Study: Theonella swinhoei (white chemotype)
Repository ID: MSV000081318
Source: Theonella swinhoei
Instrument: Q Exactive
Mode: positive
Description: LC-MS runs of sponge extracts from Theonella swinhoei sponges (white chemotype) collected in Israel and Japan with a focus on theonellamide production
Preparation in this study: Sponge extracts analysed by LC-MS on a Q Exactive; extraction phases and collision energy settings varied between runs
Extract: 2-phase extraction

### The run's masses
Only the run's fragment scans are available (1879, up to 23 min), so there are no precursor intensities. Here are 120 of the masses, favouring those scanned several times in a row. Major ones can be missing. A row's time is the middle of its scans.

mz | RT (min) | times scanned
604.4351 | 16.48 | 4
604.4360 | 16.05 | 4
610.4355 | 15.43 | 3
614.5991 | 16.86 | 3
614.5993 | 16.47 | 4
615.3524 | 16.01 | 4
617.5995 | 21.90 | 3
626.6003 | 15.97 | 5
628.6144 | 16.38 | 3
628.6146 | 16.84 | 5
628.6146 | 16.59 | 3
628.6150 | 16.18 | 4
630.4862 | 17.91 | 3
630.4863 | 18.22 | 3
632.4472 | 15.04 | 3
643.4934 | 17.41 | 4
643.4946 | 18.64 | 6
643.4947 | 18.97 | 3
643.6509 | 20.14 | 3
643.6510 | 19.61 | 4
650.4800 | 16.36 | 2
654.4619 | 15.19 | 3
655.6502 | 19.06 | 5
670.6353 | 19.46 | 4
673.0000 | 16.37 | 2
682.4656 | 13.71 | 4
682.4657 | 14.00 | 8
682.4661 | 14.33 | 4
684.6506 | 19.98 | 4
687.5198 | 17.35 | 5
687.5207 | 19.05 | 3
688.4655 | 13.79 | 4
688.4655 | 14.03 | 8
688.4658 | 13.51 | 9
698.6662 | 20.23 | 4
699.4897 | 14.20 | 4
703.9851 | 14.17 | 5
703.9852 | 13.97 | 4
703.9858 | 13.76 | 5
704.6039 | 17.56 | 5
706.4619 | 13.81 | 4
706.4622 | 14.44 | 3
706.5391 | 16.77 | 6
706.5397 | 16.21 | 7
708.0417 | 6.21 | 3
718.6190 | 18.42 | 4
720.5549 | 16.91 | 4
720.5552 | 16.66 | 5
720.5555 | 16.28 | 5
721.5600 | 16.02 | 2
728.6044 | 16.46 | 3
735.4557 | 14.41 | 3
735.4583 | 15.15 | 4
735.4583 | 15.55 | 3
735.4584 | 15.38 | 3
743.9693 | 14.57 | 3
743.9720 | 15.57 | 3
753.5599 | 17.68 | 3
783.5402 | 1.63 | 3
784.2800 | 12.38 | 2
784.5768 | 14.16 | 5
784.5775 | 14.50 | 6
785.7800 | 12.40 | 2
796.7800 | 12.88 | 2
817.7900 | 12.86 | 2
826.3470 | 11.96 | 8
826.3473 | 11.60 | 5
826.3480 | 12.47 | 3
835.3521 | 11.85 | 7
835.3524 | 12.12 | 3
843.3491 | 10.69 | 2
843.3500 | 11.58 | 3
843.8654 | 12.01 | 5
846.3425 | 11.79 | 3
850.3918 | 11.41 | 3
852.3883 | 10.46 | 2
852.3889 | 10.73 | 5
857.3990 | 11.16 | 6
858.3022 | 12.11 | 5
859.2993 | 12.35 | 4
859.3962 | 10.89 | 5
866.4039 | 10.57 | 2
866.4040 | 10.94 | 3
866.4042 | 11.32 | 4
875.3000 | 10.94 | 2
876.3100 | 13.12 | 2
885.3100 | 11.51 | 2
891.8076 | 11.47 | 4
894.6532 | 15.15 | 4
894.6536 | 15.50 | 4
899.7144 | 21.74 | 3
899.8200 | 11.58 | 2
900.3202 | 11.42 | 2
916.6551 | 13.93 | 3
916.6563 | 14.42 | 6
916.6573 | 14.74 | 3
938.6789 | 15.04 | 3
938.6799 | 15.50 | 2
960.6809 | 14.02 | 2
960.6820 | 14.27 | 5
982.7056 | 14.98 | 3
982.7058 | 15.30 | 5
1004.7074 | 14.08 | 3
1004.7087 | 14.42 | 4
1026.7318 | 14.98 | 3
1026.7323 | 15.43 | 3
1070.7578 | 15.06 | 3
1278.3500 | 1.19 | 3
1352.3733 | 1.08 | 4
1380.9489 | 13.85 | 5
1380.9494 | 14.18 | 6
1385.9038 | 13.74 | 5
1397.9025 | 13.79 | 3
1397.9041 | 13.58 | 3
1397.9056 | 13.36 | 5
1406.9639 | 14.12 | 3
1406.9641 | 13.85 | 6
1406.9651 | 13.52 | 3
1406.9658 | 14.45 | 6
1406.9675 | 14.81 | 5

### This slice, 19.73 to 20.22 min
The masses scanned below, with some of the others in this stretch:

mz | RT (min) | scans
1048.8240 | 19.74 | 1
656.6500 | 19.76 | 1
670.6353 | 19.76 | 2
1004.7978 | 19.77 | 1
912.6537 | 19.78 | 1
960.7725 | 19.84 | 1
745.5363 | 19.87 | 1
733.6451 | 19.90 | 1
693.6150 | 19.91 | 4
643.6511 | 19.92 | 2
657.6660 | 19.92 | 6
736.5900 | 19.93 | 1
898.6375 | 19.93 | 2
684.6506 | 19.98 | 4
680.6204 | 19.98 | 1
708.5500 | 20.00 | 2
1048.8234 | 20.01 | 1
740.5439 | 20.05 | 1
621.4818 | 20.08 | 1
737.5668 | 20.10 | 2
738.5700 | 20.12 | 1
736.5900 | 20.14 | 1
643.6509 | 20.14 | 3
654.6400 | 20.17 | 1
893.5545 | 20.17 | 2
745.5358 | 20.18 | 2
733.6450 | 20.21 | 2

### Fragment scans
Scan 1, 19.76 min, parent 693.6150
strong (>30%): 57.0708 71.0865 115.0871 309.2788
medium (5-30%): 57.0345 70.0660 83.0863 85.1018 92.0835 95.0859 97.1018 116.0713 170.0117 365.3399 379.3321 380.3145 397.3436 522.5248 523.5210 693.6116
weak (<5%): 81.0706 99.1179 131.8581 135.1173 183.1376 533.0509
[M+H]+ of C42H80N2O5; a weak lead is CCCCCCCCC=CCCCCCCCCCCCC(=O)OC(CCCCCCC)CCCCCCC(=O)NC(CCCN)C(=O)O or something close to it. (p = 0.52) Likely class: Carboxylic acids and derivatives.

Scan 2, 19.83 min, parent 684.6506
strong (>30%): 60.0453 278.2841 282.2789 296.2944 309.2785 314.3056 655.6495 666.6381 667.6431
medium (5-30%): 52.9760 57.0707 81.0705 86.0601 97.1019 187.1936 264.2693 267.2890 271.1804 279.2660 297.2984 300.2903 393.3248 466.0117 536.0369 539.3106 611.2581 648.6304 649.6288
The ion is C42H86NO5+.

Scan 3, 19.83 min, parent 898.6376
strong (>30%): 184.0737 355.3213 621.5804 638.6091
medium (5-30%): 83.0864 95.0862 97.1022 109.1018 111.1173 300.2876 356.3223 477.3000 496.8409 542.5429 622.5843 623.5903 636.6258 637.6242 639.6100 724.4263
Best ion formula, uncertain: C46H93NO13P+. (p = 0.64)

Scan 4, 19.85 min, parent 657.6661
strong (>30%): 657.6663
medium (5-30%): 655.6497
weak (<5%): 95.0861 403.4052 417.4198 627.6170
Reads as inorganic or metal-containing ion. (p = 0.65)

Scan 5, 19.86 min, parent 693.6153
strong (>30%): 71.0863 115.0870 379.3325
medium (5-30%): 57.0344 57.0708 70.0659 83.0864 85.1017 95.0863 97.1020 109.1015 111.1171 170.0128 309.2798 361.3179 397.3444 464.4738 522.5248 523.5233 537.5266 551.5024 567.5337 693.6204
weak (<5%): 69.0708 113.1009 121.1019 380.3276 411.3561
[M+H]+ of C42H80N2O5; a weak lead is CCCCCCCCC=CCCCCCCCCCCCC(=O)OC(CCCCCCC)CCCCCCC(=O)NC(CCCN)C(=O)O or something close to it. (p = 0.52) Likely class: Carboxylic acids and derivatives.

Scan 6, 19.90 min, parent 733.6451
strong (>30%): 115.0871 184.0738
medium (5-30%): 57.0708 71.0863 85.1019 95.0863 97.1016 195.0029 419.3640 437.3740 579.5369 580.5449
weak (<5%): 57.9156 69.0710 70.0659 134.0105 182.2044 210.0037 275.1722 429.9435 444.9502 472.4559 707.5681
Low-mass fragments fit 115.0871 C5H11N2O+, 97.1016 C7H13+, 95.0863 C7H11+, 85.1019 C6H13+, 71.0863 C5H11+.

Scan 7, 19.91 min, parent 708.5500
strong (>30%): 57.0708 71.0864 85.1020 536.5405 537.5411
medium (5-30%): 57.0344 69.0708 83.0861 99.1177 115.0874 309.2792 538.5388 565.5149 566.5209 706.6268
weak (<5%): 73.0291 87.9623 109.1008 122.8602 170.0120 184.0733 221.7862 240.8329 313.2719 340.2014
Low-mass fragments fit 115.0874 C5H11N2O+, 85.1020 C6H13+, 83.0861 C6H11+, 71.0864 C5H11+, 69.0708 C5H9+.

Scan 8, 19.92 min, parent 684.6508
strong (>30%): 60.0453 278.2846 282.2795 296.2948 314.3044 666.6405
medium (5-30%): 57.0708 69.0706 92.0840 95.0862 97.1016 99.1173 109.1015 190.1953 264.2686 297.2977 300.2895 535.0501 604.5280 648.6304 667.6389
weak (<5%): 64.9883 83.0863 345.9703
Tentatively the lipid Cer 42:0;O4 (C42H85NO5, [M+H]+). (p = 0.84)

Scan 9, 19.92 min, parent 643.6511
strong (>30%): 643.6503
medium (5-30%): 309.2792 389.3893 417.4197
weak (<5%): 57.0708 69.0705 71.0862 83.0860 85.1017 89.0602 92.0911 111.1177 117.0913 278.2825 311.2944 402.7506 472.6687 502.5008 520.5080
Best ion formula, uncertain: C43H83N2O+. This scan alone may not settle the call.

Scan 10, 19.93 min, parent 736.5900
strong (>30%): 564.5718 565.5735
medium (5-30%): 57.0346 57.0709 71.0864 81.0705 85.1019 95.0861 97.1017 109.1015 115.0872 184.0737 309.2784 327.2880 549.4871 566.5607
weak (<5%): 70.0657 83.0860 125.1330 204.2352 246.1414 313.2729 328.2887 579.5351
Low-mass fragments fit 115.0872 C5H11N2O+, 109.1015 C8H13+, 95.0861 C7H11+, 85.1019 C6H13+, 71.0864 C5H11+.

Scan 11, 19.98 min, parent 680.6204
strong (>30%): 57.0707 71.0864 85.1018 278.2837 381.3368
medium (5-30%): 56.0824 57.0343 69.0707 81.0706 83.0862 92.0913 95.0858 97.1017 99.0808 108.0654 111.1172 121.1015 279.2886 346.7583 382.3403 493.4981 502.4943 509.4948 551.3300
Low-mass fragments fit 99.0808 C6H11O+, 97.1017 C7H13+, 85.1018 C6H13+, 71.0864 C5H11+, 57.0707 C4H9+.

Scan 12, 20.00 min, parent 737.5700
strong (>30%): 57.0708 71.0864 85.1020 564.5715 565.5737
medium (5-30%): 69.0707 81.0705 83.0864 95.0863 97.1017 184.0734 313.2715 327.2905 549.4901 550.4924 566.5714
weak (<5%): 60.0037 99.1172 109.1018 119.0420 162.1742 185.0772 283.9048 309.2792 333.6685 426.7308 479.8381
Low-mass fragments fit 97.1017 C7H13+, 95.0863 C7H11+, 85.1020 C6H13+, 71.0864 C5H11+, 57.0708 C4H9+.

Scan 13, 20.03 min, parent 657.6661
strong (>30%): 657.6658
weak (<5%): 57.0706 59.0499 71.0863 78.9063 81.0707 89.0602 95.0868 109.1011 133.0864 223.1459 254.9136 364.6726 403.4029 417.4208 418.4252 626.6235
Low-mass fragments fit 89.0602 C4H9O2+, 81.0707 C6H9+, 71.0863 C5H11+, 59.0499 C3H7O+, 57.0706 C4H9+. Possible markers: 89.0602 (polyethylene glycol unit).

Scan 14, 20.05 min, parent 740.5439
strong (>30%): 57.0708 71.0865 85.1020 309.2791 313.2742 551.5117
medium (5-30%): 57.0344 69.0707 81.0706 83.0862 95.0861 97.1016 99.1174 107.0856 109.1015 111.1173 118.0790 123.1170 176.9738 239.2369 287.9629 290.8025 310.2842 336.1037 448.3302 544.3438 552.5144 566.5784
Ion C38H79NO10P+, likely [M+NH4]+ of C38H75O10P; structure open. (p = 0.84)

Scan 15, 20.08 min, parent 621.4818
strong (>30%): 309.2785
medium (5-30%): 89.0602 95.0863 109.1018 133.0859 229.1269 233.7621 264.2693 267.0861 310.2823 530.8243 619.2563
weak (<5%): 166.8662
Low-mass fragments fit 109.1018 C8H13+, 95.0863 C7H11+, 89.0602 C4H9O2+.

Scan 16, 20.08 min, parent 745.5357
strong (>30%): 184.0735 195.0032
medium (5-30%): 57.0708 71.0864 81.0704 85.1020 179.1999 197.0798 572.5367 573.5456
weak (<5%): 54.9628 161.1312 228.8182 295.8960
Low-mass fragments fit 85.1020 C6H13+, 81.0704 C6H9+, 71.0864 C5H11+, 57.0708 C4H9+.

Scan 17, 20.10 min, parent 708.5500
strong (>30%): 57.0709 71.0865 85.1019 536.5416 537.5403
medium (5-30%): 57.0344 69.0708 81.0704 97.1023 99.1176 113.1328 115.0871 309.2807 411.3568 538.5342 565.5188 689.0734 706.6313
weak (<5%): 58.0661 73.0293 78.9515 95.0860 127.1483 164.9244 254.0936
Low-mass fragments fit 115.0871 C5H11N2O+, 85.1019 C6H13+, 71.0865 C5H11+, 69.0708 C5H9+, 57.0344 C3H5O+.

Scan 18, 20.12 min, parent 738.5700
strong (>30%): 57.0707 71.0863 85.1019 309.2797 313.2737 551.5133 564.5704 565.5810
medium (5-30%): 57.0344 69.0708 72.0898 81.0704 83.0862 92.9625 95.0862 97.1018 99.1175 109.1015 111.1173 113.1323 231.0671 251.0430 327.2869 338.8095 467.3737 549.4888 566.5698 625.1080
Formula candidates: C43H80NO6S+, score 0.08. Low-mass fragments fit 85.1019 C6H13+, 83.0862 C6H11+, 71.0863 C5H11+, 57.0707 C4H9+, 57.0344 C3H5O+.

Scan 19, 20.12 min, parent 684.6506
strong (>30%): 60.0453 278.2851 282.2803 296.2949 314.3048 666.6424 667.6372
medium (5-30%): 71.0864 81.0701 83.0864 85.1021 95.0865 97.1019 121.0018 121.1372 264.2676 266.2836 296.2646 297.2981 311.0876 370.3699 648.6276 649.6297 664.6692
Tentatively the lipid Cer 42:0;O4 (C42H85NO5, [M+H]+). (p = 0.84)

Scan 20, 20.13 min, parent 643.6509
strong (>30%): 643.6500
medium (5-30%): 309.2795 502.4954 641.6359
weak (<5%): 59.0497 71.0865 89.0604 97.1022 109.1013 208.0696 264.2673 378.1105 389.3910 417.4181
Best ion formula, uncertain: C43H83N2O+. This scan alone may not settle the call.

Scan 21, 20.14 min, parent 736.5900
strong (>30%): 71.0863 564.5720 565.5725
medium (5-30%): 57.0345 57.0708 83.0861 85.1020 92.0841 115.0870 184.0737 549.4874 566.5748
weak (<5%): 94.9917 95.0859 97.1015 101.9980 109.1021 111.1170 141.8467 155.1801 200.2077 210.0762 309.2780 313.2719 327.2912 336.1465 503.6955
Low-mass fragments fit 115.0870 C5H11N2O+, 85.1020 C6H13+, 83.0861 C6H11+, 71.0863 C5H11+.

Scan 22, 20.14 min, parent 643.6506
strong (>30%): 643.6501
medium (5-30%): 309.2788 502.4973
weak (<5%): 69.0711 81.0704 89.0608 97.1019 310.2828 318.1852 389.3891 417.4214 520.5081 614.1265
Best ion formula, uncertain: C43H83N2O+. This scan alone may not settle the call.

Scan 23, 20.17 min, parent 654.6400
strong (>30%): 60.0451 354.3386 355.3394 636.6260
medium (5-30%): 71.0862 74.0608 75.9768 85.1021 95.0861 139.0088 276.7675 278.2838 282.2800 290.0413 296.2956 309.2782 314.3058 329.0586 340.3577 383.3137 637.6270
Likely the lipid Cer 41:0;O3 (C41H83NO4, [M+H]+). (p = 0.85)

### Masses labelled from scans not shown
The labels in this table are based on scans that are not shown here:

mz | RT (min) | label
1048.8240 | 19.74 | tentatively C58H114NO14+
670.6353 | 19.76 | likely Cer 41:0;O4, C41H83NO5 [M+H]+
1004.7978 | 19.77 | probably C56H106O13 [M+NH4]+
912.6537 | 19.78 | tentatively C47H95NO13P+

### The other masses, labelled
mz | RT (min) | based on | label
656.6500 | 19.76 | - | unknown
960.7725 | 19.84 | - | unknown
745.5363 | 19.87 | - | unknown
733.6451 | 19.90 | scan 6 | unknown
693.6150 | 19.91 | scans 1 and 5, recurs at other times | tentatively CCCCCCCCC=CCCCCCCCCCCCC(=O)OC(CCCCCCC)CCCCCCC(=O)NC(CCCN)C(=O)O or an isomer, C42H80N2O5 [M+H]+ (perhaps background, or a peak's tail)
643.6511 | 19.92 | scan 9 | tentatively C43H83N2O+
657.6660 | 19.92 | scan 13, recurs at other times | unknown (perhaps background, or a peak's tail)
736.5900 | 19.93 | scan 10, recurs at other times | unknown (perhaps background, or a peak's tail)
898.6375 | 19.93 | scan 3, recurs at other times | tentatively C46H93NO13P+ (perhaps background, or a peak's tail)
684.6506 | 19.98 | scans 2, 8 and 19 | tentatively Cer 42:0;O4, C42H85NO5 [M+H]+
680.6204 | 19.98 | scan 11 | unknown
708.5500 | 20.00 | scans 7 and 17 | unknown
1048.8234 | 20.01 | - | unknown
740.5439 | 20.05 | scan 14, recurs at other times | probably C38H75O10P [M+NH4]+ (perhaps background, or a peak's tail)
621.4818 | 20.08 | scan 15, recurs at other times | unknown (perhaps background, or a peak's tail)
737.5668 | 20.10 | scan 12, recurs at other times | unknown (perhaps background, or a peak's tail)
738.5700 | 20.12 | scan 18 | unknown
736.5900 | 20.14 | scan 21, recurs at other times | unknown (perhaps background, or a peak's tail)
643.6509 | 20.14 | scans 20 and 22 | tentatively C43H83N2O+
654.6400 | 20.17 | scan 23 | likely Cer 41:0;O3, C41H83NO4 [M+H]+
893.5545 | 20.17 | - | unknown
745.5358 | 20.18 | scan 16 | unknown
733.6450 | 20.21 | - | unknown